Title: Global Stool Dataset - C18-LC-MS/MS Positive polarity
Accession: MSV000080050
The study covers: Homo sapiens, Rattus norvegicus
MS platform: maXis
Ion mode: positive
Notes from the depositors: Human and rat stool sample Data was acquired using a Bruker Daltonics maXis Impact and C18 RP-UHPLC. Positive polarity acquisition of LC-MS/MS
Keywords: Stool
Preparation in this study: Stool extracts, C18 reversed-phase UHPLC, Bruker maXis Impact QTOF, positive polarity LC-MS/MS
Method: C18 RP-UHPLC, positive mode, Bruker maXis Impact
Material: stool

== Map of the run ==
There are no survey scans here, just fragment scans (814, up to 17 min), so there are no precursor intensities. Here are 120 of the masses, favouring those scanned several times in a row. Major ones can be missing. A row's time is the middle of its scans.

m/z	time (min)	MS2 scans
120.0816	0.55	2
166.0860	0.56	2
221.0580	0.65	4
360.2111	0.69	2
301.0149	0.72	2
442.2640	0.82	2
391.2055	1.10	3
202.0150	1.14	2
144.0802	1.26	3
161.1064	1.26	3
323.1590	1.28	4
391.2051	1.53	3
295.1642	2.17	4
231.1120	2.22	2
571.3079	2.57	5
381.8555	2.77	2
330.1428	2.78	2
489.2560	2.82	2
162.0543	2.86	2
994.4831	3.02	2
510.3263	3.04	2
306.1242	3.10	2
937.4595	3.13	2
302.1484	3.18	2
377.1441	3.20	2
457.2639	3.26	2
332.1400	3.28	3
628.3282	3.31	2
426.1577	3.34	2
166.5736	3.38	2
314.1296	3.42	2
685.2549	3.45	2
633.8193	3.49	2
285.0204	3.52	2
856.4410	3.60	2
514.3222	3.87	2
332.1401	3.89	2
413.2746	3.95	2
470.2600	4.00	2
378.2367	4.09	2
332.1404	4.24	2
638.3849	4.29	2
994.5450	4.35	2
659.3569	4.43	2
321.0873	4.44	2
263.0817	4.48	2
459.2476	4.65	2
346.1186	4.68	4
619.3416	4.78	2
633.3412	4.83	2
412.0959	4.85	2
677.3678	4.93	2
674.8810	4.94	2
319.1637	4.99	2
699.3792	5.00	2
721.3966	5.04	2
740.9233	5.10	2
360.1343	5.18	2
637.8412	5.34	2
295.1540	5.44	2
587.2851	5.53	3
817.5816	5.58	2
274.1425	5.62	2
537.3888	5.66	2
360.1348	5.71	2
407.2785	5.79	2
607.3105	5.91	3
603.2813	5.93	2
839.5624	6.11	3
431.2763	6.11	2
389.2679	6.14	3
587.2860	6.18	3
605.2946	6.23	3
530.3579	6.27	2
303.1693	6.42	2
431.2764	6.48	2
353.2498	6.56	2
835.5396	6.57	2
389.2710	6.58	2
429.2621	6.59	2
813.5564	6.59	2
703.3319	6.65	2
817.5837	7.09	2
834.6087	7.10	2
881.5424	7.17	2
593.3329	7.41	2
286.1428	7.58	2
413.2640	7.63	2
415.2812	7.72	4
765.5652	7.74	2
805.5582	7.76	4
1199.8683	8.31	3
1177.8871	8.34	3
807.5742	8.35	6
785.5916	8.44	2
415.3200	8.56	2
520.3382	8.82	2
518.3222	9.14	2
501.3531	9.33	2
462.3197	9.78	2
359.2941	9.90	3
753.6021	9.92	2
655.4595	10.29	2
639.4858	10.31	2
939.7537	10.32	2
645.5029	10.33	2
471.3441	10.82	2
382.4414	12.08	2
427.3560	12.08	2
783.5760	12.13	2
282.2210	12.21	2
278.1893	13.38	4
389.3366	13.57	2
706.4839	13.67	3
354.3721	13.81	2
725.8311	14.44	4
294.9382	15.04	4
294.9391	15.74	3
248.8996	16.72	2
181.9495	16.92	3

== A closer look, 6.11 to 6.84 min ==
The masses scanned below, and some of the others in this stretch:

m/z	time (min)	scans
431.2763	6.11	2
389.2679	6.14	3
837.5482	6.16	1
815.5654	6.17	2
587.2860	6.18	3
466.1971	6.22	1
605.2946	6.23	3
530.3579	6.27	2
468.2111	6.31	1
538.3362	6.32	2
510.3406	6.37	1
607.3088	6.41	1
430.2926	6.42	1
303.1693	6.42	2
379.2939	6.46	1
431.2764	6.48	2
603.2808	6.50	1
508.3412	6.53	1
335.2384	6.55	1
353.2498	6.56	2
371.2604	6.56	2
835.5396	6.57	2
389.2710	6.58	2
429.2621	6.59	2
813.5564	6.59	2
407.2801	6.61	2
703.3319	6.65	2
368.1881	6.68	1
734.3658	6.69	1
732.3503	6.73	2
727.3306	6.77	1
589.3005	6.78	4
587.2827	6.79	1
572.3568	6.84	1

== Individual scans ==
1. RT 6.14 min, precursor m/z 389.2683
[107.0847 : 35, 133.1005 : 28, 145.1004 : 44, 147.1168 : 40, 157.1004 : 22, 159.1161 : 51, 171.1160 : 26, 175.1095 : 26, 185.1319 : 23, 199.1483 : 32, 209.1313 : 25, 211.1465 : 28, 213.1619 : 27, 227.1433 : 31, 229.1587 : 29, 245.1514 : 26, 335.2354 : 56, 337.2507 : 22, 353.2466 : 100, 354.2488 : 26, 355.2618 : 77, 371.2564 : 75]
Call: Ion formula C24H37O4+; adduct and structure open. Class: Steroids and steroid derivatives.
Assigned peaks:
  371.2564 C24H35O3+
  353.2466 C24H33O2+
  335.2354 C24H31O+
  245.1514 C16H21O2+
  229.1587 C16H21O+
  213.1619 C16H21+
  211.1465 C16H19+
  209.1313 C16H17+
  199.1483 C15H19+
  185.1319 C14H17+
  171.1160 C13H15+
  159.1161 C12H15+
  157.1004 C12H13+
  147.1168 C11H15+
  145.1004 C11H13+
  133.1005 C10H13+
  107.0847 C8H11+

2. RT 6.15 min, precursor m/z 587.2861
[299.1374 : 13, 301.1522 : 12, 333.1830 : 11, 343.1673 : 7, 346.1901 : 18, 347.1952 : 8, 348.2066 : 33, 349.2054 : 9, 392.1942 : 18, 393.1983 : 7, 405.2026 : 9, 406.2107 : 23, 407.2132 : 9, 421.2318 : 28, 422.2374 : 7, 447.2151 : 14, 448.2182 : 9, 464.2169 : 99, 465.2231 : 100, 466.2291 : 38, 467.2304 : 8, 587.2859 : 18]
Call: Likely formula C33H38N4O6 ([M+H]+, ion C33H39N4O6+). Class: Tetrapyrroles and derivatives.
Assigned peaks:
  587.2859 C33H39N4O6+ (precursor)
  448.2182 C26H30N3O4+
  447.2151 C28H31O5+
  421.2318 C22H33N2O6+
  406.2107 C24H28N3O3+
  392.1942 C23H26N3O3+
  349.2054 C14H29N4O6+
  346.1901 C22H24N3O+
  343.1673 C24H23O2+
  333.1830 C23H25O2+
  301.1522 C17H21N2O3+
  299.1374 C17H19N2O3+
Ranked candidates for C33H38N4O6 [M+H]+:
  C=CC1=C(C)C(Cc2[nH]c(C=c3[nH]c(=CC4=NC(=O)C(C)C4=CC)c(C)c3CCC(=O)O)c(CCC(=O)O)c2C)NC1=O 0.22
  other 0.78

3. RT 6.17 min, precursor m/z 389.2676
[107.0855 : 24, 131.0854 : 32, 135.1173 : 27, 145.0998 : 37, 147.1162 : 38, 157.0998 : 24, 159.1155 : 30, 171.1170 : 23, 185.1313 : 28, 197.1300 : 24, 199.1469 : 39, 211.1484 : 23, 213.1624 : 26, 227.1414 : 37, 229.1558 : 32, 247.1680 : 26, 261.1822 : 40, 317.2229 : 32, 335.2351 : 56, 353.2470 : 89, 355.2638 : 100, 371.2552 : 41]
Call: Ion formula C24H37O4+; adduct and structure open.
Assigned peaks:
  371.2552 C24H35O3+
  353.2470 C24H33O2+
  335.2351 C24H31O+
  317.2229 C24H29+
  261.1822 C17H25O2+
  247.1680 C16H23O2+
  227.1414 C16H19O+
  213.1624 C16H21+
  199.1469 C15H19+
  185.1313 C14H17+
  159.1155 C12H15+
  157.0998 C12H13+
  147.1162 C11H15+
  145.0998 C11H13+
  131.0854 C10H11+
  107.0855 C8H11+

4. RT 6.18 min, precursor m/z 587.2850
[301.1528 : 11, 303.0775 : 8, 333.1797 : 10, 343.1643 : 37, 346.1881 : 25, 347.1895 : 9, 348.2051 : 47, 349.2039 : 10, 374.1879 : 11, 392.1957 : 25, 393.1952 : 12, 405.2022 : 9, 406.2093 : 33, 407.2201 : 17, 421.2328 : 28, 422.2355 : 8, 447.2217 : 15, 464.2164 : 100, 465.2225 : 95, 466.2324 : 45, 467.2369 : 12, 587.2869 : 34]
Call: Likely formula C33H38N4O6 ([M+H]+, ion C33H39N4O6+). Class: Tetrapyrroles and derivatives.
Assigned peaks:
  587.2869 C33H39N4O6+ (precursor)
  465.2225 C28H33O6+
  447.2217 C22H31N4O6+
  407.2201 C27H27N4+
  406.2093 C24H28N3O3+
  393.1952 C27H25N2O+
  392.1957 C23H26N3O3+
  374.1879 C28H24N+
  349.2039 C14H29N4O6+
  348.2051 C22H26N3O+
  346.1881 C22H24N3O+
  343.1643 C19H23N2O4+
  333.1797 C18H25N2O4+
  301.1528 C17H21N2O3+
Ranked candidates for C33H38N4O6 [M+H]+:
  C=CC1=C(C)C(Cc2[nH]c(C=c3[nH]c(=CC4=NC(=O)C(C)C4=CC)c(C)c3CCC(=O)O)c(CCC(=O)O)c2C)NC1=O 0.22
  other 0.78

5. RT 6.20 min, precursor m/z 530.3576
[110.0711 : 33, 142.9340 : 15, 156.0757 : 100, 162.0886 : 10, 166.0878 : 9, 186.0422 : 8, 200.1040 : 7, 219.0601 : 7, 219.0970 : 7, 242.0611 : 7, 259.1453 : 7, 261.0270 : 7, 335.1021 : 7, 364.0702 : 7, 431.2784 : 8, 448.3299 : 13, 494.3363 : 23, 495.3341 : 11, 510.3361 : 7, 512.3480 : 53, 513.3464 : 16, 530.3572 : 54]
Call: [M+H]+ of C30H47N3O5; a weak lead is His-CDCA, CC(CCC(=O)NC(Cc1cnc[nH]1)C(=O)O)C1CCC2C3C(O)CC4CC(O)CCC4(C)C3CCC12C or something close to it. Class: Steroids and steroid derivatives.
Assigned peaks:
  530.3572 C30H48N3O5+ (precursor)
  512.3480 C30H46N3O4+
  494.3363 C30H44N3O3+
  448.3299 C29H42N3O+
  431.2784 C26H39O5+
  259.1453 C20H19+
  219.0970 C8H15N2O5+
  156.0757 C6H10N3O2+
  110.0711 C5H8N3+
Ranked candidates for C30H47N3O5 [M+H]+:
  His-CDCA, CC(CCC(=O)NC(Cc1cnc[nH]1)C(=O)O)C1CCC2C3C(O)CC4CC(O)CCC4(C)C3CCC12C 0.10
  other 0.90

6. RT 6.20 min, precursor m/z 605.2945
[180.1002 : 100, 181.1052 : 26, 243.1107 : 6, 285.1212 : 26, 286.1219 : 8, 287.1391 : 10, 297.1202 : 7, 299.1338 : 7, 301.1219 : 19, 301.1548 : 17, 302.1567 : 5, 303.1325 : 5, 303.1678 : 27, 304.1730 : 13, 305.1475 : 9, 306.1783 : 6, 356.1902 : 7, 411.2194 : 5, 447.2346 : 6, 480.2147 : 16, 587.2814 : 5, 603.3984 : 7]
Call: Best ion formula, uncertain: C33H41N4O7+. Class: Tetrapyrroles and derivatives.
Assigned peaks:
  587.2814 C33H39N4O6+
  480.2147 C31H30NO4+
  411.2194 C19H31N4O6+
  306.1783 C16H24N3O3+
  305.1475 C16H21N2O4+
  303.1678 C17H23N2O3+
  303.1325 C16H19N2O4+
  301.1219 C21H17O2+
  299.1338 C12H19N4O5+
  297.1202 C17H17N2O3+
  287.1391 C16H19N2O3+
  285.1212 C16H17N2O3+
  243.1107 C14H15N2O2+
  180.1002 C10H14NO2+

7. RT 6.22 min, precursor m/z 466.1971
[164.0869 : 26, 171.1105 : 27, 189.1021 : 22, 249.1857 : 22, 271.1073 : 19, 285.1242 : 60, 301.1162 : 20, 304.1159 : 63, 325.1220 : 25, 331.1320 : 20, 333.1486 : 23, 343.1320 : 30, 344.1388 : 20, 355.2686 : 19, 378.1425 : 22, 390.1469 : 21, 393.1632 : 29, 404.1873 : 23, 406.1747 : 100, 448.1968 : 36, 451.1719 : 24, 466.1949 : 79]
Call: Best ion formula, uncertain: C25H28N3O6+. A better scan would help confirm this.
Assigned peaks:
  466.1949 C25H28N3O6+ (precursor)
  451.1719 C24H25N3O6+•
  406.1747 C23H24N3O4+
  378.1425 C21H20N3O4+
  343.1320 C23H19O3+
  333.1486 C22H21O3+
  331.1320 C22H19O3+
  325.1220 C23H17O2+
  304.1159 C16H18NO5+
  301.1162 C16H17N2O4+
  271.1073 C15H15N2O3+
  189.1021 C11H13N2O+
Ranked candidates for C25H27N3O6 [M+H]+:
  Uroerythrin, C=CC1=C(C)C(=O)N=C1C=c1[nH]c(=Cc2[nH]c(O)c(C)c2CCC(=O)O)c(CCC(=O)O)c1C 0.17
  C=CC1=C(C)C(C=c2[nH]c(=Cc3[nH]c(O)c(C)c3CCC(=O)O)c(CCC(=O)O)c2C)=NC1=O 0.06
  C=CC1=C(C)C(=O)NC1=Cc1[nH]c(C=C2NC(=O)C(C)=C2CCC(=O)O)c(CCC(=O)O)c1C 0.05
  C=CC1=C(C)C(=Cc2[nH]c(C=C3NC(=O)C(C)=C3CCC(=O)O)c(CCC(=O)O)c2C)NC1=O 0.04
  C=Cc1c(C=c2[nH]c(=CC3=NC(=O)C(C)=C3CCC(=O)O)c(CCC(=O)O)c2C)[nH]c(O)c1C 0.03
  other 0.65

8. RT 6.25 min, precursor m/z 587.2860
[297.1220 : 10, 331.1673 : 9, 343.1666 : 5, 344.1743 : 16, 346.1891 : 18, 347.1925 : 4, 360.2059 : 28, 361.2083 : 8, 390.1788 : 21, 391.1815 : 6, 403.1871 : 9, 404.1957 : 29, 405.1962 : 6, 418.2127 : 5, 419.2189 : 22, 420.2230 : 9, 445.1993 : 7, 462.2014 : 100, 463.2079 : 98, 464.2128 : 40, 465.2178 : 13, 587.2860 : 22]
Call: Likely formula C33H38N4O6 ([M+H]+, ion C33H39N4O6+). Class: Tetrapyrroles and derivatives.
Assigned peaks:
  587.2860 C33H39N4O6+ (precursor)
  463.2079 C28H31O6+
  445.1993 C28H29O5+
  404.1957 C24H26N3O3+
  403.1871 C26H27O4+
  390.1788 C23H24N3O3+
  360.2059 C23H26N3O+
  346.1891 C22H24N3O+
  344.1743 C22H22N3O+
  343.1666 C24H23O2+
  331.1673 C23H23O2+
  297.1220 C17H17N2O3+
Ranked candidates for C33H38N4O6 [M+H]+:
  C=CC1=C(C)C(=O)NC1=CC1=NC(=Cc2[nH]c(CC3NC(=O)C(CC)=C3C)c(C)c2CCC(=O)O)C(CCC(=O)O)=C1C (in silico) 0.12
  other 0.88

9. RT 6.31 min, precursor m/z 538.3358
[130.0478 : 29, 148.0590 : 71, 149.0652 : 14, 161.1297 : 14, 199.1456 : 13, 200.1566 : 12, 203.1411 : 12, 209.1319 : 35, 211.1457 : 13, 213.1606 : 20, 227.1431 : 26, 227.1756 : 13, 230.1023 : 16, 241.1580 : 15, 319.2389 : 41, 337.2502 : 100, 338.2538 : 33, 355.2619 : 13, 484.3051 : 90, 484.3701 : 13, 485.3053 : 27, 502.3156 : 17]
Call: C29H47NO8, [M+H]+: Glu-CA or an isomer (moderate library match). CC(CCC(=O)NC(CCC(=O)O)C(=O)O)C1CCC2C3C(O)CC4CC(O)CCC4(C)C3CC(O)C12C.
Assigned peaks:
  502.3156 C29H44NO6+
  485.3053 C26H45O8+
  484.3051 C29H42NO5+
  355.2619 C24H35O2+
  241.1580 C17H21O+
  230.1023 C10H16NO5+
  227.1431 C16H19O+
  211.1457 C16H19+
  209.1319 C16H17+
  148.0590 C5H10NO4+

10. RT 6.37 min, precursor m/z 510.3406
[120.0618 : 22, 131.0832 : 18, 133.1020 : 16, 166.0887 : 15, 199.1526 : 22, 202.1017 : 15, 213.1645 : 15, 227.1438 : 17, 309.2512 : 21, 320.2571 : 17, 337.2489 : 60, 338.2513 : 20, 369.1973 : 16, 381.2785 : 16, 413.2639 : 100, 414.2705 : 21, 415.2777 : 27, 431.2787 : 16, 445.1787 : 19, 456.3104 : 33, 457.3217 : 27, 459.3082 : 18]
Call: Ion formula C28H48NO7+; adduct and structure open. A better scan would help confirm this.

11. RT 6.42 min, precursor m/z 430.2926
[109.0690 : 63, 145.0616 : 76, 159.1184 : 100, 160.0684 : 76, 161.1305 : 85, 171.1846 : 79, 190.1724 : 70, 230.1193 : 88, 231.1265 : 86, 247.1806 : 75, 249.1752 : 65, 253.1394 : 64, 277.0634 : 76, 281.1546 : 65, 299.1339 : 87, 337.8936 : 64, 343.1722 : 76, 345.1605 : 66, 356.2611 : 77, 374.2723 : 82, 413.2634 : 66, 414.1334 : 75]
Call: Best ion formula, uncertain: C26H40NO4+. A better scan would help confirm this. Much of the strong signal is not assigned to this ion.

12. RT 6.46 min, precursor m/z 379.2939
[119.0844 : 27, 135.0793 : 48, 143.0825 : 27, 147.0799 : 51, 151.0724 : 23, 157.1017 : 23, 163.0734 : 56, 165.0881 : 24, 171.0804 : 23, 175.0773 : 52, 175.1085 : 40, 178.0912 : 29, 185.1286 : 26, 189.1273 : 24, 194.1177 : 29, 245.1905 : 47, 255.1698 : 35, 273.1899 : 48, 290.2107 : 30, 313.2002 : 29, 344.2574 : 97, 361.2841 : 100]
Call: Best ion formula, uncertain: C22H39N2O3+. A better scan would help confirm this.

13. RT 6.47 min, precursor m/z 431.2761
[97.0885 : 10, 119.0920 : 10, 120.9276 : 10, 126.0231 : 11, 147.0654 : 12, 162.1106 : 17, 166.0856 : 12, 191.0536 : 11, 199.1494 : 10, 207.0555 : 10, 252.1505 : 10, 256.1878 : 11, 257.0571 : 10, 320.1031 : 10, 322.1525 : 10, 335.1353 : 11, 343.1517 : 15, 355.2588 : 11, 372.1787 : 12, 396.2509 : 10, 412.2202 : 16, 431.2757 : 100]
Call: Best ion formula, uncertain: C24H40NaO5+. This ion alone may not settle the call. Much of the strong signal is not assigned to this ion.

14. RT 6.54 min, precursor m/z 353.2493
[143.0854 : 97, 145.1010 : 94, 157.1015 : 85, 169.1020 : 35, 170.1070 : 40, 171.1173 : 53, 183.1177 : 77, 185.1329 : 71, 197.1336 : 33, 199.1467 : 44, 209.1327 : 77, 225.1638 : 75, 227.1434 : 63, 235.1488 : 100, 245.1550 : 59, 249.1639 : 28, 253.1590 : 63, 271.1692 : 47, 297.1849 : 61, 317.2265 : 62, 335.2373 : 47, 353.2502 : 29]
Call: Best ion formula, uncertain: C24H33O2+. Possibly formed in the source.

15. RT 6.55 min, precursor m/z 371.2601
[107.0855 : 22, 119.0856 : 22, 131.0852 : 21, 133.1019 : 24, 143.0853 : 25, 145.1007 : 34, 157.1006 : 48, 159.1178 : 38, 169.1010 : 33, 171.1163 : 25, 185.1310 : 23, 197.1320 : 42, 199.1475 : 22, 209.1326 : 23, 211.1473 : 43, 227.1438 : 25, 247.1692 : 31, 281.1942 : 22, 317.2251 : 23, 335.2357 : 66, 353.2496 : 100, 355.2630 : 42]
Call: Ion formula C24H35O3+; adduct and structure open.
Assigned peaks:
  335.2357 C24H31O+
  317.2251 C24H29+
  247.1692 C16H23O2+
  211.1473 C16H19+
  209.1326 C16H17+
  199.1475 C15H19+
  197.1320 C15H17+
  185.1310 C14H17+
  171.1163 C13H15+
  169.1010 C13H13+
  157.1006 C12H13+
  145.1007 C11H13+
  143.0853 C11H11+
  131.0852 C10H11+
  119.0856 C9H11+
  107.0855 C8H11+

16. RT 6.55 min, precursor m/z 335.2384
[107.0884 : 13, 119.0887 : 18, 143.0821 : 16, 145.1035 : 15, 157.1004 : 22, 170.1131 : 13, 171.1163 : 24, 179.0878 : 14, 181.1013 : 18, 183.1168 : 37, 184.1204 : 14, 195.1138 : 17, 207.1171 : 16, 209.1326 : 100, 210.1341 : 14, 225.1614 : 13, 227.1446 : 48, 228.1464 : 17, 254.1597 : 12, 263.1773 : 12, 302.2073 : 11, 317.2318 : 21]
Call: Best ion formula, uncertain: C24H31O+. Possibly formed in the source.

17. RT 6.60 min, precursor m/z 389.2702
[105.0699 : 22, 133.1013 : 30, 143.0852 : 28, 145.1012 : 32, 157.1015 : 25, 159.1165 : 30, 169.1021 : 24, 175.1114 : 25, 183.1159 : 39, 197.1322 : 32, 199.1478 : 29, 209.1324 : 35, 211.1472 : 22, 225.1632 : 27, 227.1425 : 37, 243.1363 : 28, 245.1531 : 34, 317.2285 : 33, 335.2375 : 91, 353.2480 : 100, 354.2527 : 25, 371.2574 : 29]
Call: Ion formula C24H37O4+; adduct and structure open. Class: Steroids and steroid derivatives.
Assigned peaks:
  371.2574 C24H35O3+
  245.1531 C16H21O2+
  243.1363 C16H19O2+
  227.1425 C16H19O+
  225.1632 C17H21+
  211.1472 C16H19+
  209.1324 C16H17+
  199.1478 C15H19+
  197.1322 C15H17+
  183.1159 C14H15+
  175.1114 C12H15O+
  159.1165 C12H15+
  145.1012 C11H13+
  143.0852 C11H11+
  133.1013 C10H13+
  105.0699 C8H9+

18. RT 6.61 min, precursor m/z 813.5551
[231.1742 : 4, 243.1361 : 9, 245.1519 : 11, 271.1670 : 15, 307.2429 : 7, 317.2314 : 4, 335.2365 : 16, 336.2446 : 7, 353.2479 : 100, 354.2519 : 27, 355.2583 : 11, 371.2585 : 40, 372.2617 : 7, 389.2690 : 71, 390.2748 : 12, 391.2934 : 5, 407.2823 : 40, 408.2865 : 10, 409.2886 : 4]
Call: Ion formula C48H77O10+; adduct and structure open.

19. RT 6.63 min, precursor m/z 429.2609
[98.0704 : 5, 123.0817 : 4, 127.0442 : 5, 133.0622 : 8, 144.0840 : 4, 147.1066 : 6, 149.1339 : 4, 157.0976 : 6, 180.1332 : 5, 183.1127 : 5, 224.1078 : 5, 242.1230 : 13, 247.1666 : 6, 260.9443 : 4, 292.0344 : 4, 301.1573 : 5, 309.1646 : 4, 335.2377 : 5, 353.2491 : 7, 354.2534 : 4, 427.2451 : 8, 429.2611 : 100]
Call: Ion formula C24H38NaO5+; adduct and structure open. A better scan would help confirm this.

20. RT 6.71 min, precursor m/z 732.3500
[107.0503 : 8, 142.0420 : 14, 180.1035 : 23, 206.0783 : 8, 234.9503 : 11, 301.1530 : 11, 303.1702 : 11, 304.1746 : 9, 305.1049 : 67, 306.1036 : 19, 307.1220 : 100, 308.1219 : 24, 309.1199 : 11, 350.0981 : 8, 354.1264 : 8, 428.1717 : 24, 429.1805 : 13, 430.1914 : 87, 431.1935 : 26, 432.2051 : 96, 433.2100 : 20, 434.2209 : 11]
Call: Candidate ion formulas, none certain: C41H54N3O5S2+ 0.16. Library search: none.

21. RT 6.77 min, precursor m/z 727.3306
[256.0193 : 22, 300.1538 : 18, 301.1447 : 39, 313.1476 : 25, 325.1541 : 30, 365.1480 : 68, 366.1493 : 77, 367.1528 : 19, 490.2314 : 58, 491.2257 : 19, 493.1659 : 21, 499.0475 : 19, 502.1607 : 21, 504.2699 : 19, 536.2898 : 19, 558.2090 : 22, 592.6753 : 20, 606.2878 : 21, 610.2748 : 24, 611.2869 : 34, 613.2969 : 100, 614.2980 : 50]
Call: Best ion formula, uncertain: C38H48N4NaO9+. A better scan would help confirm this.
Assigned peaks:
  502.1607 C27H24N3O7+

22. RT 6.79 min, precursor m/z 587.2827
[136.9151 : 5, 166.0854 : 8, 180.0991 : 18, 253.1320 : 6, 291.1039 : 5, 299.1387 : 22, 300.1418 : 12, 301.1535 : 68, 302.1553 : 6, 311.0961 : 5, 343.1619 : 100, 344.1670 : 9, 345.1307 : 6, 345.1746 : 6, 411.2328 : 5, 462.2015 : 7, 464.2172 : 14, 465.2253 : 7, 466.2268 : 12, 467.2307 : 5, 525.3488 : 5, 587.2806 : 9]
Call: Best ion formula, uncertain: C33H39N4O6+. A better scan would help confirm this.
Assigned peaks:
  587.2806 C33H39N4O6+ (precursor)
  345.1746 C14H25N4O6+
  343.1619 C19H23N2O4+
  311.0961 C12H15N4O6+
  301.1535 C17H21N2O3+
  300.1418 C14H22NO6+
  299.1387 C17H19N2O3+
  253.1320 C16H17N2O+
  166.0854 C9H12NO2+
Ranked candidates for C33H38N4O6 [M+H]+:
  CC=C1C(=Cc2[nH]c(C=c3[nH]c(=CC4=NC(=O)C(CC)=C4C)c(C)c3CCC(=O)O)c(CCC(=O)O)c2C)N=C(O)C1C 0.25
  C=CC1=C(C)C(Cc2[nH]c(C=c3[nH]c(=CC4=NC(=O)C(C)C4=CC)c(C)c3CCC(=O)O)c(CCC(=O)O)c2C)NC1=O 0.10
  Phycourobilin, C=CC1=C(C)C(CC2=NC(=Cc3[nH]c(CC4NC(=O)C(C)=C4C=C)c(C)c3CCC(=O)O)C(CCC(=O)O)=C2C)NC1=O 0.04
  C=Cc1c(CC2=NC(=O)C(CCC(=O)O)=C2C)[nH]c(Cc2[nH]c(CC3=NC(=O)C(CCC(=O)O)=C3C)c(C)c2CC)c1C 0.03
  other 0.58

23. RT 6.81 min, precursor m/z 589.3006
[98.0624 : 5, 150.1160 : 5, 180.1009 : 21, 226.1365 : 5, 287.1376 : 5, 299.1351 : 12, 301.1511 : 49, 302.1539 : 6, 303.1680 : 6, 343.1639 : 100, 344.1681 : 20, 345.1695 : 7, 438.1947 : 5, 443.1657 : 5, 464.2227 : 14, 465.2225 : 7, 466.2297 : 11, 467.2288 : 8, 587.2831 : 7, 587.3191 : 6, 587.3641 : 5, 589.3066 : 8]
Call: Likely formula C33H40N4O6 ([M+H]+, ion C33H41N4O6+). Class: Tetrapyrroles and derivatives.
Assigned peaks:
  466.2297 C26H32N3O5+
  465.2225 C28H33O6+
  343.1639 C19H23N2O4+
  303.1680 C17H23N2O3+
  287.1376 C16H19N2O3+
  180.1009 C10H14NO2+
Ranked candidates for C33H40N4O6 [M+H]+:
  C=CC1=C(C)C(CC2=NC(=Cc3[nH]c(CC4NC(=O)C(C)=C4CC)c(C)c3CCC(=O)O)C(CCC(=O)O)=C2C)NC1=O 0.40
  other 0.60

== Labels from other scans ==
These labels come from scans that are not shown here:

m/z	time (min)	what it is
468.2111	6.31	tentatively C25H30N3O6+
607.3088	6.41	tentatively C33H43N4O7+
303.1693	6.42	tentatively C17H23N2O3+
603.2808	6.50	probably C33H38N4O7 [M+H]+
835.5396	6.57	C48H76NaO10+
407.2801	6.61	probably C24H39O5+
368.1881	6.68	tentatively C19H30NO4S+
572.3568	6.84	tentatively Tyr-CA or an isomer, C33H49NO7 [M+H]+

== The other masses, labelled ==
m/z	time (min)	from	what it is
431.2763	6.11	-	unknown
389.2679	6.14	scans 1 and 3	C24H37O4+
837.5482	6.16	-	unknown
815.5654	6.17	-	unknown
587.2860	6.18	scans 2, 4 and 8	probably C33H38N4O6 [M+H]+
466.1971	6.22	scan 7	tentatively C25H28N3O6+
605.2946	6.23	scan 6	tentatively C33H41N4O7+
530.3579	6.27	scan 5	tentatively His-CDCA or an isomer, C30H47N3O5 [M+H]+
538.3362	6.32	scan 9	tentatively Glu-CA or an isomer, C29H47NO8 [M+H]+
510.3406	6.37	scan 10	probably C28H48NO7+
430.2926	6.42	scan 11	tentatively C26H40NO4+ (the spectrum may be mixed)
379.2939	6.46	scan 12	tentatively C22H39N2O3+
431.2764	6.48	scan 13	tentatively C24H40NaO5+ (the spectrum may be mixed)
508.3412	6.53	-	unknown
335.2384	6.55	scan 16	tentatively C24H31O+
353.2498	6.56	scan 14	tentatively C24H33O2+
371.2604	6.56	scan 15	C24H35O3+
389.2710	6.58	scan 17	C24H37O4+
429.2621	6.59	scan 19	probably C24H38NaO5+
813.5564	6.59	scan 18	probably C48H77O10+
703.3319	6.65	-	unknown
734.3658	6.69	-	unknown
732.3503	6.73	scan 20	unknown
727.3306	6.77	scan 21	tentatively C38H48N4NaO9+
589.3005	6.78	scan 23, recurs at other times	probably C33H40N4O6 [M+H]+ (perhaps background, or a peak's tail)
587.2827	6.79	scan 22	tentatively C33H39N4O6+